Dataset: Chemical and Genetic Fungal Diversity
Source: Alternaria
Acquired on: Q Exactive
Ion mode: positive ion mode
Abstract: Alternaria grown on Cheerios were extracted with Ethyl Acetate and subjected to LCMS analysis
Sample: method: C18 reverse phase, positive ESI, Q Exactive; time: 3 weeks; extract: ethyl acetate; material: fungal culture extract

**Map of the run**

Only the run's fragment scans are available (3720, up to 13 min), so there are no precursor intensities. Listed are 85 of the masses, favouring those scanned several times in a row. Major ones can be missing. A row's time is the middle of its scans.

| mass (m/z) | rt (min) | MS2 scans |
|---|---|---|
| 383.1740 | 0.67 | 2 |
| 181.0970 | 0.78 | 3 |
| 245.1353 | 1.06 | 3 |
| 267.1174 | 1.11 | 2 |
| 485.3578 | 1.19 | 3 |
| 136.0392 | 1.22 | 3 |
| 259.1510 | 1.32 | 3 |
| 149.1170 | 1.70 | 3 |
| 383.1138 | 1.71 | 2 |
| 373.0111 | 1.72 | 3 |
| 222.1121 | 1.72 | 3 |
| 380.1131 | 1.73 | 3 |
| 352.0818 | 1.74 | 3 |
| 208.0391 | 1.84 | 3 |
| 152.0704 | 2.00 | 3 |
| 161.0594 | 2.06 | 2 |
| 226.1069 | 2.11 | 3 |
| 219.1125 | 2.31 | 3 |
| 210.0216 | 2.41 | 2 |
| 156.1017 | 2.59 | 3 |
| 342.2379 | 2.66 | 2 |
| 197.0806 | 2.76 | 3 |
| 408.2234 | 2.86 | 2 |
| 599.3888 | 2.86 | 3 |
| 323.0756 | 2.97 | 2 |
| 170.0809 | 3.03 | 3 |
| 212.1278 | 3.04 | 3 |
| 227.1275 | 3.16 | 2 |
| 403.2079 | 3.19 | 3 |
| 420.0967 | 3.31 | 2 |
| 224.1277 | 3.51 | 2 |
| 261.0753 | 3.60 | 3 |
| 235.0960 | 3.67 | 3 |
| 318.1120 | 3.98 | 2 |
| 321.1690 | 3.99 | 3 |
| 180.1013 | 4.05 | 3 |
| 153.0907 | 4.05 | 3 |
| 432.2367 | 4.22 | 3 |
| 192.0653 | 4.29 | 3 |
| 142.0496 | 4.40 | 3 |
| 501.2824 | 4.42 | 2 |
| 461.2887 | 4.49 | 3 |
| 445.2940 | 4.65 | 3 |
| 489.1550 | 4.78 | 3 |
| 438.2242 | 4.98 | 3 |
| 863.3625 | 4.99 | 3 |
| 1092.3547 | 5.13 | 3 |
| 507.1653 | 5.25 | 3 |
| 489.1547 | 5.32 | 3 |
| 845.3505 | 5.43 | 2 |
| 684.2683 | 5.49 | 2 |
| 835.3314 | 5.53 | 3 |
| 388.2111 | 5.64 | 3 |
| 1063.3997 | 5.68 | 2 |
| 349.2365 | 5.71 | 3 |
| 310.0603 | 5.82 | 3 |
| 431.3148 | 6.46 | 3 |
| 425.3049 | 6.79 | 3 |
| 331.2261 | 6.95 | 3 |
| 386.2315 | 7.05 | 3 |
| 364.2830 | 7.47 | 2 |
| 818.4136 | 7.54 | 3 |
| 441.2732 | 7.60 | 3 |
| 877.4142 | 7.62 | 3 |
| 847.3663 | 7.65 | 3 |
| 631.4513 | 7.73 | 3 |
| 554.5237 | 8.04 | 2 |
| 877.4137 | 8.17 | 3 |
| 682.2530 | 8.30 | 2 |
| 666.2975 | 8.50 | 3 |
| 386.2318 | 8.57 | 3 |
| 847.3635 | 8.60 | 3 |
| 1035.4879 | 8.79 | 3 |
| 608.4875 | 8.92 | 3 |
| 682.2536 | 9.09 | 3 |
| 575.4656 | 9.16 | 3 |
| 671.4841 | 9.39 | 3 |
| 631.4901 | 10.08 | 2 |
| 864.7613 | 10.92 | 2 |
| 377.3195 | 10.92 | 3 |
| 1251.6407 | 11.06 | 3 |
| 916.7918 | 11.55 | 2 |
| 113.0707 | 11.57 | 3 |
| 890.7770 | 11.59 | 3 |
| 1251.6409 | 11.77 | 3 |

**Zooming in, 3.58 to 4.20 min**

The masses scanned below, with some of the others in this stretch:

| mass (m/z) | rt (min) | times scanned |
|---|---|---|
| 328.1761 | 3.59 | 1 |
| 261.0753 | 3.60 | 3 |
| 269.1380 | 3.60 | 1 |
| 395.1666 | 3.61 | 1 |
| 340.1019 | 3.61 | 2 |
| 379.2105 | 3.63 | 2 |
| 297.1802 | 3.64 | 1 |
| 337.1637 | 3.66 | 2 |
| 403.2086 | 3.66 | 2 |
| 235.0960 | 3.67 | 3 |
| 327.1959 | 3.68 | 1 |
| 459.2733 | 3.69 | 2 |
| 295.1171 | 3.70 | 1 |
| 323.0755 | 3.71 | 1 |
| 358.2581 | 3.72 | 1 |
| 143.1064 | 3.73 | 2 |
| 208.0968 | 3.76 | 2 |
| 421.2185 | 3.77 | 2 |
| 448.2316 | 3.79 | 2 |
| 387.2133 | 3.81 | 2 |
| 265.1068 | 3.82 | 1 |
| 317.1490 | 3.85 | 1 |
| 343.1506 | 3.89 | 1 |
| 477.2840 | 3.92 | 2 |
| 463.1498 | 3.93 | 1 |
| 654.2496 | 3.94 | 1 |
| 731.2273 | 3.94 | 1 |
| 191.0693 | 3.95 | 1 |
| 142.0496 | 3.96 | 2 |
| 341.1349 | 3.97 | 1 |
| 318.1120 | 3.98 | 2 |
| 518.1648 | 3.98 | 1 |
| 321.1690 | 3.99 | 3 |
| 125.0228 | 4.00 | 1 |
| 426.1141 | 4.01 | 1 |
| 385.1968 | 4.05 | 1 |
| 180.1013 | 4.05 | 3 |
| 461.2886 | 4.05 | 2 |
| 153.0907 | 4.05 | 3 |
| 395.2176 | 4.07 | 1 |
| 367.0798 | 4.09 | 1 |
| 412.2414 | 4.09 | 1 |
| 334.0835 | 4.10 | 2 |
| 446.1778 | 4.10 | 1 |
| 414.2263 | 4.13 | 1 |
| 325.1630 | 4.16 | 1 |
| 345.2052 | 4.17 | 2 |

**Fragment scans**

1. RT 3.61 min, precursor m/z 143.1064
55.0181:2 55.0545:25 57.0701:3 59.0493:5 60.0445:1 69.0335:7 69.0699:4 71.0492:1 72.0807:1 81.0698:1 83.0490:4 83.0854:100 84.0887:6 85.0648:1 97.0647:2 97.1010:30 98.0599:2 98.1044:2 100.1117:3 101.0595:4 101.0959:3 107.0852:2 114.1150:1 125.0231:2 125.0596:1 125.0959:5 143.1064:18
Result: C8H15O2+; most likely C8H14O2 as [M+H]+. No structure assigned. Confidence 0.80.
Assigned peaks: 143.1064 precursor; 125.0959 C8H13O+; 97.1010 C7H13+; 83.0854 C6H11+; 69.0699 C5H9+; 69.0335 C4H5O+; 59.0493 C3H7O+; 55.0545 C4H7+
Candidates for C8H14O2 [M+H]+, with the chance of each: 0.07 gamma-Octanolactone, CCCCC1CCC(=O)O1; 0.06 CCCC1CCCC(=O)O1; 0.04 6-ethyl-4-methyloxan-2-one, CCC1CC(C)CC(=O)O1; 0.03 5-butan-2-yloxolan-2-one, CCC(C)C1CCC(=O)O1; 0.80 other

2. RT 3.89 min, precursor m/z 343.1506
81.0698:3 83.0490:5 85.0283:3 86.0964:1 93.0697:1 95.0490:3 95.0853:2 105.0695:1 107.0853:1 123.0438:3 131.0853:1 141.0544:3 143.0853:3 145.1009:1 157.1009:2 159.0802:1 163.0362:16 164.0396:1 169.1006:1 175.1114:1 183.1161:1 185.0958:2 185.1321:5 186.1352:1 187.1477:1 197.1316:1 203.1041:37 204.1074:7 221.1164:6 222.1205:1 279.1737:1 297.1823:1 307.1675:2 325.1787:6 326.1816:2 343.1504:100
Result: C18H24NaO5+; most likely C18H24O5 as [M+Na]+. No structure assigned. Confidence 0.76.
Assigned peaks: 343.1504 precursor; 221.1164 C13H17O3+; 203.1041 C11H16NaO2+; 185.1321 C14H17+; 185.0958 C13H13O+; 163.0362 C7H8NaO3+; 157.1009 C12H13+; 145.1009 C11H13+; 143.0853 C11H11+; 141.0544 C7H9O3+; 123.0438 C7H7O2+; 95.0853 C7H11+; 95.0490 C6H7O+; 85.0283 C4H5O2+; 83.0490 C5H7O+; 81.0698 C6H9+

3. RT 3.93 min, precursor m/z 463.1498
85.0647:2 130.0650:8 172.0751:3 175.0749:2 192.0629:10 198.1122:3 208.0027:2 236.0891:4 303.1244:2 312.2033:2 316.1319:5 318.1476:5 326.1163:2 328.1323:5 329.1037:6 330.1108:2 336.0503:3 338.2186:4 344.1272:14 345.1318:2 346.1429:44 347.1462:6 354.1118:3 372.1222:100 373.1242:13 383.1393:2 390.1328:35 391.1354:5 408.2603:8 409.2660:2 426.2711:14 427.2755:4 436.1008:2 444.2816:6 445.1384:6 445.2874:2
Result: C25H23N2O7+; most likely C25H22N2O7 as [M+H]+. No structure assigned. Confidence 0.76.
Assigned peaks: 445.1384 C25H21N2O6+; 390.1328 C23H20NO5+; 372.1222 C23H18NO4+; 346.1429 C22H20NO3+; 344.1272 C22H18NO3+; 328.1323 C22H18NO2+; 318.1476 C21H20NO2+; 316.1319 C21H18NO2+; 130.0650 C9H8N+

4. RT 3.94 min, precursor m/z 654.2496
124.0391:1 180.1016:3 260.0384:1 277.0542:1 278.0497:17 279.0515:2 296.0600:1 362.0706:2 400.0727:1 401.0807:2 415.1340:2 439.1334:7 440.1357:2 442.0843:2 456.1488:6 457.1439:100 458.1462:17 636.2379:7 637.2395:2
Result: Candidate ion formulas, none certain: C30H44N3O9S2+, score 0.19. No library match.

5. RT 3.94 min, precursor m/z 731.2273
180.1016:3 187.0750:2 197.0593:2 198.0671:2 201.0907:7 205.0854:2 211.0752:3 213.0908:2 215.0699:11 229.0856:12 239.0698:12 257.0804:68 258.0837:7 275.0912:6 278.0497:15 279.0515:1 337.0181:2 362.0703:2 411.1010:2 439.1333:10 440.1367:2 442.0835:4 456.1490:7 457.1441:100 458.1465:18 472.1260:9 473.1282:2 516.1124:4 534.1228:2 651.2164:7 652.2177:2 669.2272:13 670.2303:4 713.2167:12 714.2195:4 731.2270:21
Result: Mass differences fit H2O to 713.2167. Candidate ion formulas, none certain: C34H39N2O16+, score 0.51; C32H38F3N2O14+, score 0.46. Assuming C34H39N2O16+: assigned ions: 713.2167 C34H37N2O15+, 669.2272 C33H37N2O13+, 651.2164 C33H35N2O12+, 456.1490 C20H26NO11+, 439.1333 C19H23N2O10+, 278.0497 C9H12NO9+, 275.0912 C15H15O5+, 257.0804 C15H13O4+, 239.0698 C15H11O3+, 229.0856 C14H13O3+, 215.0699 C13H11O3+, 201.0907 C13H13O2+. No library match.

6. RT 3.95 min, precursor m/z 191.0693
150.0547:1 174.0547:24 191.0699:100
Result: Tentative composition C11H11O3+. A better scan would help confirm this.

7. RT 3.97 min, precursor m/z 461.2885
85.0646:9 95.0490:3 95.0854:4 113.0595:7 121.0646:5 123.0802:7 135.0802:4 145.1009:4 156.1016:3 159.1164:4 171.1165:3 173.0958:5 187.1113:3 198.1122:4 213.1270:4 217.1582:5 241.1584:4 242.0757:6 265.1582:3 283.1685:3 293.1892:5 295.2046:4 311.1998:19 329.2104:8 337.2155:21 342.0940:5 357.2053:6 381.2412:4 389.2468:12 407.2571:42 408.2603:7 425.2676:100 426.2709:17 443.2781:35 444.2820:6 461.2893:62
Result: C27H41O6+; most likely C27H40O6 as [M+H]+. No structure assigned. Confidence 0.79. Class: Steroids and steroid derivatives.
Assigned peaks: 461.2893 precursor; 443.2781 C27H39O5+; 425.2676 C27H37O4+; 407.2571 C27H35O3+; 389.2468 C27H33O2+; 357.2053 C22H29O4+; 329.2104 C21H29O3+; 311.1998 C21H27O2+; 217.1582 C15H21O+; 213.1270 C15H17O+; 173.0958 C12H13O+; 123.0802 C8H11O+; 121.0646 C8H9O+; 113.0595 C6H9O2+; 85.0646 C5H9O+

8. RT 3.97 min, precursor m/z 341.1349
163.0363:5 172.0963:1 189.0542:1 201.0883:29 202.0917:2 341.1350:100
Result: C18H22NaO5+; most likely C18H22O5 as [M+Na]+. No structure assigned. This ion alone may not settle the call. Confidence 0.82.
Assigned peaks: 341.1350 precursor; 201.0883 C11H14NaO2+; 163.0363 C7H8NaO3+

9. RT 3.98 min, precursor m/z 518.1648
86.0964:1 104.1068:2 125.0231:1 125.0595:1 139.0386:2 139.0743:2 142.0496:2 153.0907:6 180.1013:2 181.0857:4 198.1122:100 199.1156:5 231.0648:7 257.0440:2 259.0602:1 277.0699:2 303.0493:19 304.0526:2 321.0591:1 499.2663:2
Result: Candidate ion formulas, none certain: C25H28NO11+, score 0.82. Top candidate: [M+NH4]+ of C25H24O11. Assuming C25H28NO11+: fragment formulas: 303.0493 C15H11O7+, 231.0648 C13H11O4+, 198.1122 C10H16NO3+, 181.0857 C10H13O3+, 153.0907 C9H13O2+. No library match.

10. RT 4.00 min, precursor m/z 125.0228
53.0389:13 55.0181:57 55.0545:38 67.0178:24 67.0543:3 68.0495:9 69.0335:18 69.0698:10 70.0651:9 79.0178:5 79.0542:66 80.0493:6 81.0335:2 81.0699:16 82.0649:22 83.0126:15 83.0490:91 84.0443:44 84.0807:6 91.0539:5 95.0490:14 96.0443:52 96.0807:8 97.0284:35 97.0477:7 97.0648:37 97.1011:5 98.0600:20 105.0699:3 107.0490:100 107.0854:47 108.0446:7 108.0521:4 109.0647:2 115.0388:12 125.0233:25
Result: The ion is C6H5O3+. A better scan would help confirm this.

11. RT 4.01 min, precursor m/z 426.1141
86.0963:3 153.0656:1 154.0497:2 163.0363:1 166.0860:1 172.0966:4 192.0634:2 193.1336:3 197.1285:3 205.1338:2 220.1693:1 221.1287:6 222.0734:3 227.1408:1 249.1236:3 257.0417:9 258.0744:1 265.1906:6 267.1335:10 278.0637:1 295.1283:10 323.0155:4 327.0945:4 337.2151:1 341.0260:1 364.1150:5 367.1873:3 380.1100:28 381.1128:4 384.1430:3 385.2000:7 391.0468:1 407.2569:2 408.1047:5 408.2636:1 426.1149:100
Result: Tentative composition C20H21NNaO8+. This ion alone may not settle the call. Confidence 0.73.
Assigned peaks: 426.1149 precursor; 408.1047 C20H19NNaO7+; 380.1100 C19H19NNaO6+; 364.1150 C19H19NNaO5+; 341.0260 C15H10NaO8+; 327.0945 C14H17NO8+•; 323.0155 C15H8NaO7+; 278.0637 C11H13NNaO6+; 257.0417 C12H10NaO5+; 222.0734 C9H13NNaO4+; 192.0634 C8H11NNaO3+; 172.0966 C8H14NO3+; 154.0497 C7H8NO3+; 86.0963 C5H12N+

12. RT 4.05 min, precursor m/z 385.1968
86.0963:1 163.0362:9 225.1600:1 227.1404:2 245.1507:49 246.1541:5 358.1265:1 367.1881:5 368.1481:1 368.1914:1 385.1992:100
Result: C21H30NaO5+; most likely C21H30O5 as [M+Na]+. No structure assigned. Confidence 0.85.
Assigned peaks: 385.1992 precursor; 367.1881 C21H28NaO4+; 245.1507 C14H22NaO2+; 227.1404 C14H20NaO+; 163.0362 C7H8NaO3+
Candidates for C21H30O5 [M+Na]+, with the chance of each: 0.09 Talarolutin A, CC1CC(=O)C2=C(O1)OC1(C)CCC3C(C)(C)C(O)CC(=O)C3(C)C1C2; 0.06 CC1CC(=O)C2=C(O1)OC1(C)CCC3(O)C(C)(C)CCC(=O)C3(C)C1C2; 0.85 other

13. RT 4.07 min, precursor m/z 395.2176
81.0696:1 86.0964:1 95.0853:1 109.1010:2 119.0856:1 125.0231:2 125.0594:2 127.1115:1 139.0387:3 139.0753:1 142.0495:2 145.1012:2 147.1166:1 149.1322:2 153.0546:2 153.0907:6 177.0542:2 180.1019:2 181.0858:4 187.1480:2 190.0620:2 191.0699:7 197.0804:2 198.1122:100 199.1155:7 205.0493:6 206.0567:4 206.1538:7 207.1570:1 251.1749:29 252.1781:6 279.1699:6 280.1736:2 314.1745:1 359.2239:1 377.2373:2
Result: Tentative composition C20H31N2O6+. Confidence 0.68.
Assigned peaks: 279.1699 C15H23N2O3+; 251.1749 C14H23N2O2+; 206.1538 C13H20NO+; 205.0493 C11H9O4+; 198.1122 C10H16NO3+; 191.0699 C11H11O3+; 181.0858 C10H13O3+; 153.0907 C9H13O2+

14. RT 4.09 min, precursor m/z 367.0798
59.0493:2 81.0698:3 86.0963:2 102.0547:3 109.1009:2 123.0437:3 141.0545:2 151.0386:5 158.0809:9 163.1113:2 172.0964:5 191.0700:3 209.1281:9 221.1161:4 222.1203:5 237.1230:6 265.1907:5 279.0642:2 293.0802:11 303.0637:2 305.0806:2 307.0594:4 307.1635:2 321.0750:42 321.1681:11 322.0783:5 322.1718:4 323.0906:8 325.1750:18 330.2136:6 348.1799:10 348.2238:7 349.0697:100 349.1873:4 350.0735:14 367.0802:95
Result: Mass differences fit H2O to 349.0697, CH2O2 to 321.0750, C2H2O3 to 293.0802. Small ions: 158.0809 C7H12NO3+. Candidate ion formulas, none certain: C12H19N2O9S+, score 0.49; C15H16ClN4O5+, score 0.22. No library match.

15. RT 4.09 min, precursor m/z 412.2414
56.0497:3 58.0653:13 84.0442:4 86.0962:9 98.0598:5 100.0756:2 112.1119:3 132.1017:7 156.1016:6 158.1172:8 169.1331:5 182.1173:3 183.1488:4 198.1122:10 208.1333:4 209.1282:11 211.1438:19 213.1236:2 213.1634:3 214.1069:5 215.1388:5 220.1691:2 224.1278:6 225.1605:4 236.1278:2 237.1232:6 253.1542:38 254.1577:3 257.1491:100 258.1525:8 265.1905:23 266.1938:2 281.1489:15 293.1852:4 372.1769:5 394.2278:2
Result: Small ions: 158.1172 C8H16NO2+, 156.1016 C8H14NO2+, 132.1017 C6H14NO2+, 86.0962 C5H12N+, 58.0653 C3H8N+. No formula scored well. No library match.

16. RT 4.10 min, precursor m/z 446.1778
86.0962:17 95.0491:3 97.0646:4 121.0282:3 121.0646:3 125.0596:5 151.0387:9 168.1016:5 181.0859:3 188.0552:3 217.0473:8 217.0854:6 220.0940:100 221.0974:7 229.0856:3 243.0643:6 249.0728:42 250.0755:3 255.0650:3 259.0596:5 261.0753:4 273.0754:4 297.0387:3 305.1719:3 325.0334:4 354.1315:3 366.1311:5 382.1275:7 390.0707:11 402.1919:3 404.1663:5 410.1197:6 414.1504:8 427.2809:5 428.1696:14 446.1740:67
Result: Candidate ion formulas, none certain: C21H29NNaO8+, score 0.73. Top candidate: [M+Na]+ of C21H29NO8. Assuming C21H29NNaO8+: fragments: 414.1504 C20H25NNaO7+, 404.1663 C19H27NNaO7+, 261.0753 C14H13O5+, 259.0596 C14H11O5+, 249.0728 C11H14NaO5+, 243.0643 C14H11O4+, 220.0940 C10H15NNaO3+, 217.0854 C13H13O3+, 217.0473 C10H10NaO4+, 168.1016 C9H14NO2+, 151.0387 C8H7O3+, 125.0596 C7H9O2+, 86.0962 C5H12N+. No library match.

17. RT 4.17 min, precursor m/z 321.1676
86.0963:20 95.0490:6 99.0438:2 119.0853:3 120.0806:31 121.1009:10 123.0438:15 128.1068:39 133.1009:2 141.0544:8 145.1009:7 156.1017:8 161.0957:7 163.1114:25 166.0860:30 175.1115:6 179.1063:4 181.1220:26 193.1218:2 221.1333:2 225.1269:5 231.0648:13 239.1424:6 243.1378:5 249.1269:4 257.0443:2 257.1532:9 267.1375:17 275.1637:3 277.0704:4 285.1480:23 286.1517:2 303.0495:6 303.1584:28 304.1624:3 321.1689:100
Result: Small ions: 163.1114 C11H15O+, 156.1017 C8H14NO2+, 145.1009 C11H13+, 141.0544 C7H9O3+, 133.1009 C10H13+, 128.1068 C7H14NO+, 123.0438 C7H7O2+, 121.1009 C9H13+, 120.0806 C8H10N+, 119.0853 C9H11+, 95.0490 C6H7O+, 86.0963 C5H12N+. Commonly read as 120.0806 (phenylalanine immonium), 86.0963 (leucine or isoleucine immonium), though other structures fit. No formula scored well. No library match.

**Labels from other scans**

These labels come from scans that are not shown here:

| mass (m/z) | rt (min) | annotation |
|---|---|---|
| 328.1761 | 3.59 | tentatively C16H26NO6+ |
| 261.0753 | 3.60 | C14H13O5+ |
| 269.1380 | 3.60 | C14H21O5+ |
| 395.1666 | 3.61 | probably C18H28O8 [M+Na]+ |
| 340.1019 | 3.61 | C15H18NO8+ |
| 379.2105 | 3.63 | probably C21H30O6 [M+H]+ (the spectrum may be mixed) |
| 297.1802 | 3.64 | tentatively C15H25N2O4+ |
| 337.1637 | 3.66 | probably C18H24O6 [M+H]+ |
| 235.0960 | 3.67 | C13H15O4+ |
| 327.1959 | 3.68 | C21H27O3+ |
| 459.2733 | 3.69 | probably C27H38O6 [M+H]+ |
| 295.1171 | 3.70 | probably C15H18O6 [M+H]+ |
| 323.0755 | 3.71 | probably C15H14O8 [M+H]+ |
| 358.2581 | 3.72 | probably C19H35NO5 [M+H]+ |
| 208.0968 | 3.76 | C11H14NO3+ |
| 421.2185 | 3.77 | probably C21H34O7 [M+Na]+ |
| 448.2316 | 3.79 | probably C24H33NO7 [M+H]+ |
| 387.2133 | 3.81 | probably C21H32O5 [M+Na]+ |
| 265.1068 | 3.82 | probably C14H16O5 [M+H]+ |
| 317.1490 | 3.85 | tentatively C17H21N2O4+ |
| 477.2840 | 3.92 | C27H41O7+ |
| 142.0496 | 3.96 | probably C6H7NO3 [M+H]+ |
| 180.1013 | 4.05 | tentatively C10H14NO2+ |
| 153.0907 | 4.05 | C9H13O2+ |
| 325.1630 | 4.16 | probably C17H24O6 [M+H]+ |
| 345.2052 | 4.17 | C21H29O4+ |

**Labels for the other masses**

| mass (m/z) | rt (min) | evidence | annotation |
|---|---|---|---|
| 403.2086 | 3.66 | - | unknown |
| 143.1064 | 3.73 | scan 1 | probably C8H14O2 [M+H]+ |
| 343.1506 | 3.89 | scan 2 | probably C18H24O5 [M+Na]+ |
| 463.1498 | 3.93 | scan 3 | probably C25H22N2O7 [M+H]+ |
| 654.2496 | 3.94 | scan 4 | unknown |
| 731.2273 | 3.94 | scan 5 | unknown |
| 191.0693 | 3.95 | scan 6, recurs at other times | tentatively C11H11O3+ (perhaps background, or a peak's tail) |
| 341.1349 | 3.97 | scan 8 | probably C18H22O5 [M+Na]+ |
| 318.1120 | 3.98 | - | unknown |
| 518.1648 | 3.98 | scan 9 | unknown |
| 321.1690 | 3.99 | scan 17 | unknown |
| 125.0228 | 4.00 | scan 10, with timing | probably [M+H-NH3]+ of the molecule that gives 142.0496 (C6H7NO3) |
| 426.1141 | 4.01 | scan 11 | tentatively C20H21NNaO8+ |
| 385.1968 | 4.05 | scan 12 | probably C21H30O5 [M+Na]+ |
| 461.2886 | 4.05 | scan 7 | probably C27H40O6 [M+H]+ |
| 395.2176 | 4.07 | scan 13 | tentatively C20H31N2O6+ |
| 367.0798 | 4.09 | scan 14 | unknown |
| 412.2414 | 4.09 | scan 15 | unknown |
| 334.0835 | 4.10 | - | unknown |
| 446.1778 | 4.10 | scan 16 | unknown |
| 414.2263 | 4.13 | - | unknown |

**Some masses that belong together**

- At 3.96 min, 2 masses probably come from one molecule, C6H7NO3: 142.0496 [M+H]+ and 125.0228 [M+H-NH3]+.